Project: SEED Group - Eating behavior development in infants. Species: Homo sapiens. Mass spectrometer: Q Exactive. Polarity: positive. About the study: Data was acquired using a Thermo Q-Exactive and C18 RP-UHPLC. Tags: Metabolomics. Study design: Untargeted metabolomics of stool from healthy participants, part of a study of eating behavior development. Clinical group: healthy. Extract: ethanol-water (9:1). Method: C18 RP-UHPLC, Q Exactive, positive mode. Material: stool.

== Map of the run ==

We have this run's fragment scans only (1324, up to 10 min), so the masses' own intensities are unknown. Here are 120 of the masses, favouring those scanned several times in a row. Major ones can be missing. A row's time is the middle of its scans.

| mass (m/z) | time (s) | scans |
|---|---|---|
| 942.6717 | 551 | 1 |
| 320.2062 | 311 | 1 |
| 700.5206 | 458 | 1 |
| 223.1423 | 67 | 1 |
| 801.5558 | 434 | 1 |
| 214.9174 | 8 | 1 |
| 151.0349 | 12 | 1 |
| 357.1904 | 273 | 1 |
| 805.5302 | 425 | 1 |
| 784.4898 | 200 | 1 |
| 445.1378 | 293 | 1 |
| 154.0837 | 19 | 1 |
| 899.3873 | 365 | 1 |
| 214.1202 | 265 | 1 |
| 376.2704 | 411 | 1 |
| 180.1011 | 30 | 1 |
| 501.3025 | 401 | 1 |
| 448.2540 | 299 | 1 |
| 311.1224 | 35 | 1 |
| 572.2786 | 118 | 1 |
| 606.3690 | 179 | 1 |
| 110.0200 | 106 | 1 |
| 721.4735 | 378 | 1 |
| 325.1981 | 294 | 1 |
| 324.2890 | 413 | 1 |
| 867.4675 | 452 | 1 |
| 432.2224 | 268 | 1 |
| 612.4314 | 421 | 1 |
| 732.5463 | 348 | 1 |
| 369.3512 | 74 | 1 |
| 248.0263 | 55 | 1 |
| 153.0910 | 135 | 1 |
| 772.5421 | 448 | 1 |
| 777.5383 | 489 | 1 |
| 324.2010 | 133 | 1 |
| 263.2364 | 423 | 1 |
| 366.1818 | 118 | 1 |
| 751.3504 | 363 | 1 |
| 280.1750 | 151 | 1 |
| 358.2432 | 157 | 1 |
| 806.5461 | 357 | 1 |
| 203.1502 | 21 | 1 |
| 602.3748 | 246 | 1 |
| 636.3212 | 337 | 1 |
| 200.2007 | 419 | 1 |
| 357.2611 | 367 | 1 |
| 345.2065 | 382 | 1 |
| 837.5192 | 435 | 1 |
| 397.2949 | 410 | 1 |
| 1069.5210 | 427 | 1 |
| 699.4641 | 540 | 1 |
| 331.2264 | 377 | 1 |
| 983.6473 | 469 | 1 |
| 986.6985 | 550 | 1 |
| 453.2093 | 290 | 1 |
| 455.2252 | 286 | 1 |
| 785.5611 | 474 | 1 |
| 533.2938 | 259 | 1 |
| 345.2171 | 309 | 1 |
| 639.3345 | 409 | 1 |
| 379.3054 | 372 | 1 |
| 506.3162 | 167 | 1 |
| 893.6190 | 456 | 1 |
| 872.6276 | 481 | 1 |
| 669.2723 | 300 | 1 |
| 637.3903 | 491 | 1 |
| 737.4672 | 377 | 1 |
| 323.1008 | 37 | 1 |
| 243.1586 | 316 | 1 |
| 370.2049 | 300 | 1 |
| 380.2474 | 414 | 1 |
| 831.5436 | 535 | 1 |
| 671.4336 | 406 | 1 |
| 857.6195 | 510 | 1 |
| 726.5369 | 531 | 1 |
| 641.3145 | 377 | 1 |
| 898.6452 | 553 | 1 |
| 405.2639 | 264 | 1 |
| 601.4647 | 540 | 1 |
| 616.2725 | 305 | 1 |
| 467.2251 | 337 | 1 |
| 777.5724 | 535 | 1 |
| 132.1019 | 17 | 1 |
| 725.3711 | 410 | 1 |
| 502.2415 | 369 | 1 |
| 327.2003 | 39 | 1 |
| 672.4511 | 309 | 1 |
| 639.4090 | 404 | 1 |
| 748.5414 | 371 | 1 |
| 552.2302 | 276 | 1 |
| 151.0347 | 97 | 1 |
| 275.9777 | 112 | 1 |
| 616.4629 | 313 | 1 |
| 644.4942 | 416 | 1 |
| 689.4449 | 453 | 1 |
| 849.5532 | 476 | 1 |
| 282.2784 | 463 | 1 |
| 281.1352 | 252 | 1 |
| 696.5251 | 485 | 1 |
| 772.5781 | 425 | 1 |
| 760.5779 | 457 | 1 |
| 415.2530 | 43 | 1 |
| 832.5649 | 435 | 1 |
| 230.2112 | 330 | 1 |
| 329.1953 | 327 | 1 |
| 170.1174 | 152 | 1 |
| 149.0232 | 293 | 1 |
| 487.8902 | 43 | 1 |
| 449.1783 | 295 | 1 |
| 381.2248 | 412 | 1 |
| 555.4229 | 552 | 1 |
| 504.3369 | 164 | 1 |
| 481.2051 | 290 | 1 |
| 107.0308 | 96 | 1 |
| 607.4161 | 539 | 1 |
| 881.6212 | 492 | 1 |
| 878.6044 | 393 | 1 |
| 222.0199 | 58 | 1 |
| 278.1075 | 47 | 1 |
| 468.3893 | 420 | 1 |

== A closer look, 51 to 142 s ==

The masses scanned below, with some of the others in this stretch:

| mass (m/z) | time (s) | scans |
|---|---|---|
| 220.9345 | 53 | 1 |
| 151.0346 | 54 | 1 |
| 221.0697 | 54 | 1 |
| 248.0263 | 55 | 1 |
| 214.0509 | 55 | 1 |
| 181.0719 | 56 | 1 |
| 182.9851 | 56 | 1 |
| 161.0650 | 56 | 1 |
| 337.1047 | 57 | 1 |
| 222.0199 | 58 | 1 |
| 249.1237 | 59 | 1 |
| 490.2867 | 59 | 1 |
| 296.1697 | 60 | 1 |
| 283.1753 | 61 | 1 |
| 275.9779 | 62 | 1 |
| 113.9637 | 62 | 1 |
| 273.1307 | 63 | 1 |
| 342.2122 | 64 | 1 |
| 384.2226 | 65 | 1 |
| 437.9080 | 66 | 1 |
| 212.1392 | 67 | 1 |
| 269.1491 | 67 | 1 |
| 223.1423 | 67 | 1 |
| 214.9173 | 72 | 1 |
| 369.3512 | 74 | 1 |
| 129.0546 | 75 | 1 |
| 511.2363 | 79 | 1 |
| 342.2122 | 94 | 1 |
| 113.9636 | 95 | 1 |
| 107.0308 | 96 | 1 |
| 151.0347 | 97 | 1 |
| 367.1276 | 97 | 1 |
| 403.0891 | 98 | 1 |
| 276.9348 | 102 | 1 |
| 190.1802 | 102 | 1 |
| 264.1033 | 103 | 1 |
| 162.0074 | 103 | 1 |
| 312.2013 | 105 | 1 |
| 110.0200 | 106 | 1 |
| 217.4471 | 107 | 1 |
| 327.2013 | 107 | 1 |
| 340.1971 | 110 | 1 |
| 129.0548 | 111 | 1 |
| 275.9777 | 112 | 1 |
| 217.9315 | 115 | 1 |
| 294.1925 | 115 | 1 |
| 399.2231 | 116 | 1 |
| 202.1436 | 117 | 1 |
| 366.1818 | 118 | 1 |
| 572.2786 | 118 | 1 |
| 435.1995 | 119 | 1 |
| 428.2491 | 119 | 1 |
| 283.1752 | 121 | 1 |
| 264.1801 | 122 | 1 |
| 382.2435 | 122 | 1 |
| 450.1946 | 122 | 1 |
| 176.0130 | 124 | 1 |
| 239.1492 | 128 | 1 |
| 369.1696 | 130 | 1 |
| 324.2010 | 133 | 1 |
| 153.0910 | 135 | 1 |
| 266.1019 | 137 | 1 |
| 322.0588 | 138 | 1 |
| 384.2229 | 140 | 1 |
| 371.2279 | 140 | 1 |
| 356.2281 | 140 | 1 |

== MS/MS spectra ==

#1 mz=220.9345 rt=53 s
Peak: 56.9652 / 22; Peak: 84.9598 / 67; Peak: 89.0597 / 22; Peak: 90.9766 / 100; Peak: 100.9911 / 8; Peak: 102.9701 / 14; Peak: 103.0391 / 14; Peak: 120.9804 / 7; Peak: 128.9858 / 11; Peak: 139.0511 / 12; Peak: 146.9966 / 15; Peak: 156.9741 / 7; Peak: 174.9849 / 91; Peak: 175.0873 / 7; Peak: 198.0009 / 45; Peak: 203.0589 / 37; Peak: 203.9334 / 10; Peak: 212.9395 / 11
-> Reads as inorganic or metal-containing ion.

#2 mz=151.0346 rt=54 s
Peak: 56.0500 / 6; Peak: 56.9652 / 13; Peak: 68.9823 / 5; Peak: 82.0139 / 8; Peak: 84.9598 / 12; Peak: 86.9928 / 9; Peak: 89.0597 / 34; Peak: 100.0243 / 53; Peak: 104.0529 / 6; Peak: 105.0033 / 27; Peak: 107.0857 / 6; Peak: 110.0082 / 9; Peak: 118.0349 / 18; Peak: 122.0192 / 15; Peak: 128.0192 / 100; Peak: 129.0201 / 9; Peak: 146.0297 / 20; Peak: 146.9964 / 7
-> Reads as magnesium adduct ion (MgC5H7N2O2+). A better scan would help confirm this.

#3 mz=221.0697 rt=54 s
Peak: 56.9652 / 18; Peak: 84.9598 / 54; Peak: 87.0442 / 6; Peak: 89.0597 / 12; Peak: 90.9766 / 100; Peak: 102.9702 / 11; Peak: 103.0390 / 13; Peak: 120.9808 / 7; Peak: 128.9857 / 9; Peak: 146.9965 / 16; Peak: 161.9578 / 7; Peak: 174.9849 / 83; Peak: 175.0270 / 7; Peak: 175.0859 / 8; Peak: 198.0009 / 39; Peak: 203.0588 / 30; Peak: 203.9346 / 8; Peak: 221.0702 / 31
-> Reads as calcium adduct ion (CaC7H17O5+). A better scan would help confirm this.

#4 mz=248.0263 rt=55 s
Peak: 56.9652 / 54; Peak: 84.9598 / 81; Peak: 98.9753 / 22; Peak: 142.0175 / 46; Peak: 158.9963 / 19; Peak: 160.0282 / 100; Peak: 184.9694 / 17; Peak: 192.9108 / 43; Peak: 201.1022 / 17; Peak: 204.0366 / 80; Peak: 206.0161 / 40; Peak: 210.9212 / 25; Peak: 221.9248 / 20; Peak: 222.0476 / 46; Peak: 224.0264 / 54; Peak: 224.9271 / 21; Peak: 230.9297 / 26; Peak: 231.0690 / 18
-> Mass differences fit C2H2O to 206.0161, CO2 to 204.0366.

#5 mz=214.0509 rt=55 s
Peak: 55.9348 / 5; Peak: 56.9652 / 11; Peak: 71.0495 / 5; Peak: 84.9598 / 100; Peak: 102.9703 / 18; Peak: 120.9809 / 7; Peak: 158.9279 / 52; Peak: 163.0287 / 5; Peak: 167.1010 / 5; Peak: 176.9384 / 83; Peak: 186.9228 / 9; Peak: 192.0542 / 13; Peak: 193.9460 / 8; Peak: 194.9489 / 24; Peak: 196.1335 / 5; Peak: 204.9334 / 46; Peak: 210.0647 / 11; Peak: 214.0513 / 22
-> Composition C7H13NNaO3S+; not identified further. This ion alone may not settle the call. Some main peaks are unassigned, so the spectrum may be mixed.

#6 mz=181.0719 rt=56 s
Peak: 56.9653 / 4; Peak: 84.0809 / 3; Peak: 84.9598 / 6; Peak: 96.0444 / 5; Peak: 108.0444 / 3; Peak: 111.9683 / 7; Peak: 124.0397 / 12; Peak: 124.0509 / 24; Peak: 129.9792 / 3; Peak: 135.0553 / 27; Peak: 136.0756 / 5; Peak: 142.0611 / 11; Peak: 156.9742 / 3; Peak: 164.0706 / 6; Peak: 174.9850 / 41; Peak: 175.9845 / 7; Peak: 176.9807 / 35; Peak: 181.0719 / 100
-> Ion C7H9N4O2+, likely [M+H]+ of C7H8N4O2; structure open.

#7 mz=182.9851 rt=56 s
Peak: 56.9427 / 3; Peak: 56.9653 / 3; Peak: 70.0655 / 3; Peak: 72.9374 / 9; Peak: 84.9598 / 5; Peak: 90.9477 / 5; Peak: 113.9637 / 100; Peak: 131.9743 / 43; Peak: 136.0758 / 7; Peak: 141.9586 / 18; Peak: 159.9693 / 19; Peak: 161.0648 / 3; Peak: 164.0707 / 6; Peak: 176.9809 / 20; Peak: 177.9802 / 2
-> Reads as inorganic or metal-containing ion.

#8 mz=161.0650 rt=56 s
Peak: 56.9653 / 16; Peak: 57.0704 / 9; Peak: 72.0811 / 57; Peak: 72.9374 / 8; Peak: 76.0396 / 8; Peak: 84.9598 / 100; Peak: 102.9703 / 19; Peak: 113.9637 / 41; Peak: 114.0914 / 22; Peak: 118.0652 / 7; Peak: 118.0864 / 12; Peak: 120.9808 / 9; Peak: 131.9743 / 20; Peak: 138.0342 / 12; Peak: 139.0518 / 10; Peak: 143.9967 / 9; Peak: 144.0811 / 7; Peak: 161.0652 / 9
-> Small ions: 57.0704 C4H9+.

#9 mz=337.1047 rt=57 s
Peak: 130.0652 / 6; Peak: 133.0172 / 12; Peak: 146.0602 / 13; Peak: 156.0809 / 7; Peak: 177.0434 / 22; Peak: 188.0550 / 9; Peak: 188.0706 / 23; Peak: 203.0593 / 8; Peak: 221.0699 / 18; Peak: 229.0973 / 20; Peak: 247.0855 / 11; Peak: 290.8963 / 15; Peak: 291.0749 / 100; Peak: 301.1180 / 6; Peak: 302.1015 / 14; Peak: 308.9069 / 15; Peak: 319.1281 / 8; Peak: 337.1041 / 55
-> Small ions: 156.0809 C11H10N+, 130.0652 C9H8N+.

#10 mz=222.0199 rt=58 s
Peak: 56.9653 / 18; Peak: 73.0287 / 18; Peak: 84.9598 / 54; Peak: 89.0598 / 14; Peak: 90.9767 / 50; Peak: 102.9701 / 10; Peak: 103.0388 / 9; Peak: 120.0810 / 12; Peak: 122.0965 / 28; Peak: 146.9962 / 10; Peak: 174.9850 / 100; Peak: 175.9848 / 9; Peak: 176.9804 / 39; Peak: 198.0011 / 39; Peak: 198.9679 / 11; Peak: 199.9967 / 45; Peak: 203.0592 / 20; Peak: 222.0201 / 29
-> Small ions: 73.0287 C3H5O2+.

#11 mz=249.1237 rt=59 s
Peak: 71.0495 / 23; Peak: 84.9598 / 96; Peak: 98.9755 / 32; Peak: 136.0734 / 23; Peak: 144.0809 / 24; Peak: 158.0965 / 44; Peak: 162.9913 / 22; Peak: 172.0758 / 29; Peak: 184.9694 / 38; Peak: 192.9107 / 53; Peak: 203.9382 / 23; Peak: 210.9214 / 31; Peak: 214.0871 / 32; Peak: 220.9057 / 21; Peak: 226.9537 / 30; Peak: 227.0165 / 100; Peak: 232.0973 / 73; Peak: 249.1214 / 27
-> Ion formula probably C13H17N2O3+. Some main peaks are unassigned, so the spectrum may be mixed.

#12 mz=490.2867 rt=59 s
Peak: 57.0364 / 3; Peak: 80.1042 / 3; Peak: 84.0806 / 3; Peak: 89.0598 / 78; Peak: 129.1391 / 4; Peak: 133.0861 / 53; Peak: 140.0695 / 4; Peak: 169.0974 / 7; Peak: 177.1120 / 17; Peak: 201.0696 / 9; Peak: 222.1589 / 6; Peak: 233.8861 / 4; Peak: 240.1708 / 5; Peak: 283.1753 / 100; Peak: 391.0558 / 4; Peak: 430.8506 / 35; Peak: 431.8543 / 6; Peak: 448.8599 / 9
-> Ranked ion formulas (unconfirmed): C21H40N5O8+ 0.09. Small ions: 169.0974 C8H13N2O2+, 89.0598 C4H9O2+. Often a marker: 89.0598 (polyethylene glycol unit); isomers are possible.

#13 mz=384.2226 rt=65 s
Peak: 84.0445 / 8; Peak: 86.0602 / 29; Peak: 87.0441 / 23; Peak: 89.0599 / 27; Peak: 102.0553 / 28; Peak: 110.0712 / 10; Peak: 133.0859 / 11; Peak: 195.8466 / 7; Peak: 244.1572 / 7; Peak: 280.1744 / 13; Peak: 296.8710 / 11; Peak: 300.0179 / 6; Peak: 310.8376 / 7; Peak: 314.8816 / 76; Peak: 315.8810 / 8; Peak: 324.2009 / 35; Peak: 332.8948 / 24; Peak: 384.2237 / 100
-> Ion formula probably C16H34NO9+. The call may need more than this one scan.
Peaks:
  87.0441: C4H7O2+
  89.0599: C4H9O2+
  280.1744: C12H26NO6+
  324.2009: C14H30NO7+
  384.2237: C16H34NO9+ precursor

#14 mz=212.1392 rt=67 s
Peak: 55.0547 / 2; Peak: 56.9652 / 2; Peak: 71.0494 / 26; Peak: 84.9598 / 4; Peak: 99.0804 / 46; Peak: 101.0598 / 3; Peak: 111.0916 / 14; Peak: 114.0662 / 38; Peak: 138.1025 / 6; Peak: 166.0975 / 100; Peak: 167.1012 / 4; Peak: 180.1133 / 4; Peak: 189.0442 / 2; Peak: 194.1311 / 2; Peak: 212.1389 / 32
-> Composition C10H18N3O2+; not identified further.
Peaks:
  71.0494: C4H7O+
  99.0804: C6H11O+
  111.0916: C6H11N2+
  114.0662: C4H8N3O+
  138.1025: C7H12N3+
  166.0975: C8H12N3O+
  212.1389: C10H18N3O2+ precursor

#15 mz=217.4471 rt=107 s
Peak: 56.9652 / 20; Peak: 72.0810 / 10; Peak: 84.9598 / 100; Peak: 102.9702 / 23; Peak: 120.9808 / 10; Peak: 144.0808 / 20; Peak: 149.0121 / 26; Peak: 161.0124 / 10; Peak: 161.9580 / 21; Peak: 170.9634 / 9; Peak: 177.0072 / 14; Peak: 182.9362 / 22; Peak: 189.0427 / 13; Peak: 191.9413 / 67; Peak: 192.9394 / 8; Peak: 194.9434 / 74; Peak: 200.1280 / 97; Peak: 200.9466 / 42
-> No annotation.

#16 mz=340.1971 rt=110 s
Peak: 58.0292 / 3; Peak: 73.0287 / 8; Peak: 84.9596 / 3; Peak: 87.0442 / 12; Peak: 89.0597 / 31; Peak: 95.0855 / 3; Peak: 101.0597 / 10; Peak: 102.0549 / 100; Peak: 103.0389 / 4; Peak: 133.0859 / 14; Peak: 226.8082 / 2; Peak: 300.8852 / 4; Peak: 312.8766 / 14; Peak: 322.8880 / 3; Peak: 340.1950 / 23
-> Ion C14H30NO8+, likely [M+H]+ of C14H29NO8; structure open. Class: Carboxylic acids and derivatives.
Peaks:
  73.0287: C3H5O2+
  87.0442: C4H7O2+
  89.0597: C4H9O2+
  101.0597: C5H9O2+
  102.0549: C4H8NO2+
  340.1950: C14H30NO8+ precursor

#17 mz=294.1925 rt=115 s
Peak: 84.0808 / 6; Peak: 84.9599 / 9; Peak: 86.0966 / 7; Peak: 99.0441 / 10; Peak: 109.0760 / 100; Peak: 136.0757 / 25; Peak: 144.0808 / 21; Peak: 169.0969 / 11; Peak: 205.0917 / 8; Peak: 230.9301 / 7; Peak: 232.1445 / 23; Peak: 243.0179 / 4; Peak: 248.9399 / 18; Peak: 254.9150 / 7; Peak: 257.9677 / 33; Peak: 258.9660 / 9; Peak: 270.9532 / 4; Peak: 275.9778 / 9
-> Small ions: 144.0808 C10H10N+, 109.0760 C6H9N2+, 86.0966 C5H12N+, 84.0808 C5H10N+.

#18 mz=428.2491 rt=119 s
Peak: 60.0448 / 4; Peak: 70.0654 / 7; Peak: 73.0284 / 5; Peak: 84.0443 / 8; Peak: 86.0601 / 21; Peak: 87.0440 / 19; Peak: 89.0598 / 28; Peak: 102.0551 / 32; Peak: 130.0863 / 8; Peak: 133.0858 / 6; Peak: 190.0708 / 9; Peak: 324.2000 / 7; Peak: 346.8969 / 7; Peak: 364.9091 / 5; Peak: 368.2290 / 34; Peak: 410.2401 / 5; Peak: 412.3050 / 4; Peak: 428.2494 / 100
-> Ion C19H34N5O6+, likely [M+H]+ of C19H33N5O6; structure open. A better scan would help confirm this.
Peaks:
  60.0448: C2H6NO+
  70.0654: C4H8N+
  73.0284: C3H5O2+
  84.0443: C4H6NO+
  86.0601: C4H8NO+
  87.0440: C4H7O2+
  89.0598: C4H9O2+
  102.0551: C4H8NO2+
  130.0863: C6H12NO2+
  190.0708: C7H12NO5+
  368.2290: C17H30N5O4+
  410.2401: C19H32N5O5+
  428.2494: C19H34N5O6+ precursor
Chance of each structure for C19H33N5O6 [M+H]+:
  CC(C)C(NC(=O)C1CCCN1C(=O)C(NC(=O)C(N)CC(N)=O)C(C)C)C(=O)O (in silico) (7%)
  CC(N)C(=O)NC(C)C(=O)NC(C)C(=O)N1CCCC1C(=O)NC(C(=O)O)C(C)C (4%)
  something else (89%)

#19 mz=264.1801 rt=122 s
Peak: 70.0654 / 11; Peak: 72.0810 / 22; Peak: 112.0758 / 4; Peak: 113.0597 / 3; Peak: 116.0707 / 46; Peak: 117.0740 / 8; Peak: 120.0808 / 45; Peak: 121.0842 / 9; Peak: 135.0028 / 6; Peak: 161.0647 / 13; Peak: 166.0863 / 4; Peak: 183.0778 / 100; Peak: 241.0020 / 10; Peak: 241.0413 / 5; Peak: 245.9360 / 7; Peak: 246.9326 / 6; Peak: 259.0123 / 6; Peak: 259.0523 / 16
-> Composition C12H26NO5+; not identified further. This ion alone may not settle the call. Some main peaks are unassigned, so the spectrum may be mixed.

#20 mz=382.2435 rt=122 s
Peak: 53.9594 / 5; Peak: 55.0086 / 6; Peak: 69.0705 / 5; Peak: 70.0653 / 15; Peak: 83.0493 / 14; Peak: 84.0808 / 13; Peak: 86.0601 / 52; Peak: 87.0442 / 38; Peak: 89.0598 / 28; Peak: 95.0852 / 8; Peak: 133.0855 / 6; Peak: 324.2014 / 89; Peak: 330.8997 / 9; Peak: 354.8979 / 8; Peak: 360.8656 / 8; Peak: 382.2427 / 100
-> Ranked ion formulas (unconfirmed): C17H36NO8+ 0.81. If C17H36NO8+: peaks explained: 324.2014 C14H30NO7+, 95.0852 C7H11+, 89.0598 C4H9O2+, 87.0442 C4H7O2+, 83.0493 C5H7O+, 69.0705 C5H9+.

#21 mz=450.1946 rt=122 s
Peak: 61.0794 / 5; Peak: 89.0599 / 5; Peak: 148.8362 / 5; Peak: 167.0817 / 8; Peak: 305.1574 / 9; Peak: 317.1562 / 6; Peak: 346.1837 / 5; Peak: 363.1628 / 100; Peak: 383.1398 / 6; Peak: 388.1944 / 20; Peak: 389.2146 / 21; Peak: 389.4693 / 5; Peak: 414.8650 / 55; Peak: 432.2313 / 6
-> Small ions: 167.0817 C8H11N2O2+, 89.0599 C4H9O2+.

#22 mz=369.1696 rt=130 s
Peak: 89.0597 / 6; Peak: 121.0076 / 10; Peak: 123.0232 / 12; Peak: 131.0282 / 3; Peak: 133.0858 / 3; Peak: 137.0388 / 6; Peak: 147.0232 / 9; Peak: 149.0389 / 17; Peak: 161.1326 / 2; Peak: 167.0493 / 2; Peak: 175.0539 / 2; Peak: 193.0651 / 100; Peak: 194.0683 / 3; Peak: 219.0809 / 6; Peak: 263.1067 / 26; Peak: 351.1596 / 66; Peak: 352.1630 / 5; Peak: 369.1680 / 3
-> Level 4: C22H25O5+.
Peaks:
  193.0651: C14H9O+
  219.0809: C16H11O+
  263.1067: C18H15O2+
  351.1596: C22H23O4+
  369.1680: C22H25O5+ precursor

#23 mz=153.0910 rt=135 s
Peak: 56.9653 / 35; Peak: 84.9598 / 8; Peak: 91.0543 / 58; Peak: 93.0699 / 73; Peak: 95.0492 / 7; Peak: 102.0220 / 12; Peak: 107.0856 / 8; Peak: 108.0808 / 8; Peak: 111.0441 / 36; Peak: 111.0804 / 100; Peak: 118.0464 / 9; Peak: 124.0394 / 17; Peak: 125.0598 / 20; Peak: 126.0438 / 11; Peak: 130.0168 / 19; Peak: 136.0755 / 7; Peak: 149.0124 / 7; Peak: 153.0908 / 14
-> Composition C9H13O2+; not identified further.
Peaks:
  91.0543: C7H7+
  93.0699: C7H9+
  95.0492: C6H7O+
  107.0856: C8H11+
  111.0441: C6H7O2+
  111.0804: C7H11O+
  125.0598: C7H9O2+
  153.0908: C9H13O2+ precursor

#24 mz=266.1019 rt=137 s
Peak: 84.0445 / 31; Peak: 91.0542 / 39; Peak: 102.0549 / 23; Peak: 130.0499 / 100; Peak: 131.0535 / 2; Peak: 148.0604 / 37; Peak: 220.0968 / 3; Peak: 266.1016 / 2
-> Putatively N-Phenylacetylglutamic acid (C13H15NO5, [M+H]+): O=C(O)CCC(NC(=O)Cc1ccccc1)C(=O)O. Belongs to Organic acids and derivatives > Carboxylic acids and derivatives.
Peaks:
  84.0445: C4H6NO+
  91.0542: C7H7+ benzyl/tropylium
  102.0549: C4H8NO2+
  130.0499: C5H8NO3+
  148.0604: C5H10NO4+
  220.0968: C12H14NO3+
  266.1016: C13H16NO5+ precursor

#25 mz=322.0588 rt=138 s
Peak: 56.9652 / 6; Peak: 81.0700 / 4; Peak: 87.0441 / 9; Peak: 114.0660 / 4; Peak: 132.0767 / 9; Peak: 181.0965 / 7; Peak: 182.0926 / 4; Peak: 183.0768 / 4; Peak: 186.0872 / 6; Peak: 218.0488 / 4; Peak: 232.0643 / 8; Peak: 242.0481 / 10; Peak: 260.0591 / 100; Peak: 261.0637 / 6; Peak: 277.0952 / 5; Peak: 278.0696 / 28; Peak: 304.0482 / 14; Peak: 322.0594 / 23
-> Ranked ion formulas (unconfirmed): C14H13ClN3O4+ 0.25. Mass differences fit H2O to 304.0482, CO2 to 278.0696. Small ions: 87.0441 C4H7O2+.

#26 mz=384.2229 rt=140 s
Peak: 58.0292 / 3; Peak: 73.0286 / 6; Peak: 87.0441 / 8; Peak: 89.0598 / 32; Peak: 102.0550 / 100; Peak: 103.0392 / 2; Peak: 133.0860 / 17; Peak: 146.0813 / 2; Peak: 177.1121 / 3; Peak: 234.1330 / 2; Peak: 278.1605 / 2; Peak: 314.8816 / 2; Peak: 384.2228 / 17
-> Ion C16H34NO9+, likely [M+H]+ of C16H33NO9; structure open. Class: Carboxylic acids and derivatives.
Peaks:
  73.0286: C3H5O2+
  87.0441: C4H7O2+
  89.0598: C4H9O2+
  102.0550: C4H8NO2+
  384.2228: C16H34NO9+ precursor
Chance of each structure for C16H33NO9 [M+H]+:
  CNC(=O)OCCOCCOCCOCCOCCOCCOCCO (24%)
  NC(=O)COCCOCCOCCOCCOCCOCCOCCO (in silico) (12%)
  something else (64%)

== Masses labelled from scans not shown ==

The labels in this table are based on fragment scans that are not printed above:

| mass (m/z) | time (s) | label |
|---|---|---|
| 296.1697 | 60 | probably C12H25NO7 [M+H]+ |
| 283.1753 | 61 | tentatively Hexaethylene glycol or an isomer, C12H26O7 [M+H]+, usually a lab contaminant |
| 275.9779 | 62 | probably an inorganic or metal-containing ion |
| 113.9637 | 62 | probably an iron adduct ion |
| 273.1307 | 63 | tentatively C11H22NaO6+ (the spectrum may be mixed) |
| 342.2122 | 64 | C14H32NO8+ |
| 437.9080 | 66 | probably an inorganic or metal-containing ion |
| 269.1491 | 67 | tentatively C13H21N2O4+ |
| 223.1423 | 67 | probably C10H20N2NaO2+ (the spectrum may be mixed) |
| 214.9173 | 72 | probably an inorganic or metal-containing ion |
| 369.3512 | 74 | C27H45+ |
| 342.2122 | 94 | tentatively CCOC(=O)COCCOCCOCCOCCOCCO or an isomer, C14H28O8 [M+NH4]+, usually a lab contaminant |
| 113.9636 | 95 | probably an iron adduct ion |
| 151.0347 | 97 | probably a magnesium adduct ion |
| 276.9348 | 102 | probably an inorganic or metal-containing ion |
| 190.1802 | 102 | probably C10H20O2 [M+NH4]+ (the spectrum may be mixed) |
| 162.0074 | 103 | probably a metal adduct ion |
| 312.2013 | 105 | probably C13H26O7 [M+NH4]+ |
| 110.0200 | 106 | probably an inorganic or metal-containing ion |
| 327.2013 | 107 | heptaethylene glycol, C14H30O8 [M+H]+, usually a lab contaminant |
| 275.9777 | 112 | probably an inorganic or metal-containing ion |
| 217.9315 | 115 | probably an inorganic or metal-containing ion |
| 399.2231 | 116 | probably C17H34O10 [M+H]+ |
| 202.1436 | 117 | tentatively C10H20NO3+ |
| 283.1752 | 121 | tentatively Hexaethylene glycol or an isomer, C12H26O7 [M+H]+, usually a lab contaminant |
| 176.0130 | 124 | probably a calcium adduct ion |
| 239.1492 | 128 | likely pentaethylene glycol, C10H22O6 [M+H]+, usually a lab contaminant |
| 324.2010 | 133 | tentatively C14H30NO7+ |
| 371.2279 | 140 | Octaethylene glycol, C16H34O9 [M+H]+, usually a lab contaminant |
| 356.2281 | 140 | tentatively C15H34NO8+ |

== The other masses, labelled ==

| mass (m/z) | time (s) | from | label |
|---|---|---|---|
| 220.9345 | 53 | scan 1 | probably an inorganic or metal-containing ion |
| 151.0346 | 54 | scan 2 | probably a magnesium adduct ion |
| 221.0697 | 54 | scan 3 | probably a calcium adduct ion |
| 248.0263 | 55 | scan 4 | unknown |
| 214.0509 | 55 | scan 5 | probably C7H13NNaO3S+ (the spectrum may be mixed) |
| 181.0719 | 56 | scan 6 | probably C7H8N4O2 [M+H]+ |
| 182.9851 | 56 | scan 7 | probably an inorganic or metal-containing ion |
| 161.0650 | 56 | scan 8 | unknown |
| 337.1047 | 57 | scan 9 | unknown |
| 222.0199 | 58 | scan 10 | unknown |
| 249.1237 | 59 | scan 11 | tentatively C13H17N2O3+ (the spectrum may be mixed) |
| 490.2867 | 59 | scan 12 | unknown |
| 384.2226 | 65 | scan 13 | tentatively C16H34NO9+ |
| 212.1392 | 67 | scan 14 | C10H18N3O2+ |
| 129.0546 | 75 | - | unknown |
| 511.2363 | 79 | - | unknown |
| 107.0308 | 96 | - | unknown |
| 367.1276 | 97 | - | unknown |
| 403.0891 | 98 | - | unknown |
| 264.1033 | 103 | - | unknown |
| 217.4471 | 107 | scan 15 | unknown |
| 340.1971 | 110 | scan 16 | probably C14H29NO8 [M+H]+ |
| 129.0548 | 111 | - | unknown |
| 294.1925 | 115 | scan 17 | unknown |
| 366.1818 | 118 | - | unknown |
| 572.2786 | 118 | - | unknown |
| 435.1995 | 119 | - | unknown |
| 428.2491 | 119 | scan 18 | probably C19H33N5O6 [M+H]+ |
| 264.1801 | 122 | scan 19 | probably C12H26NO5+ (the spectrum may be mixed) |
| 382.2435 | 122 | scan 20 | unknown |
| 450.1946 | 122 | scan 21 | unknown |
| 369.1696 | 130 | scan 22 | C22H25O5+ |
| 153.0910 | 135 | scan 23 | C9H13O2+ |
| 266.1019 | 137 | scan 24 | putatively N-Phenylacetylglutamic acid, C13H15NO5 [M+H]+ |
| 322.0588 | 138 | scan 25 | unknown |
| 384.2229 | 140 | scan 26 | probably C16H33NO9 [M+H]+, in a PEG-type series, so probably a contaminant |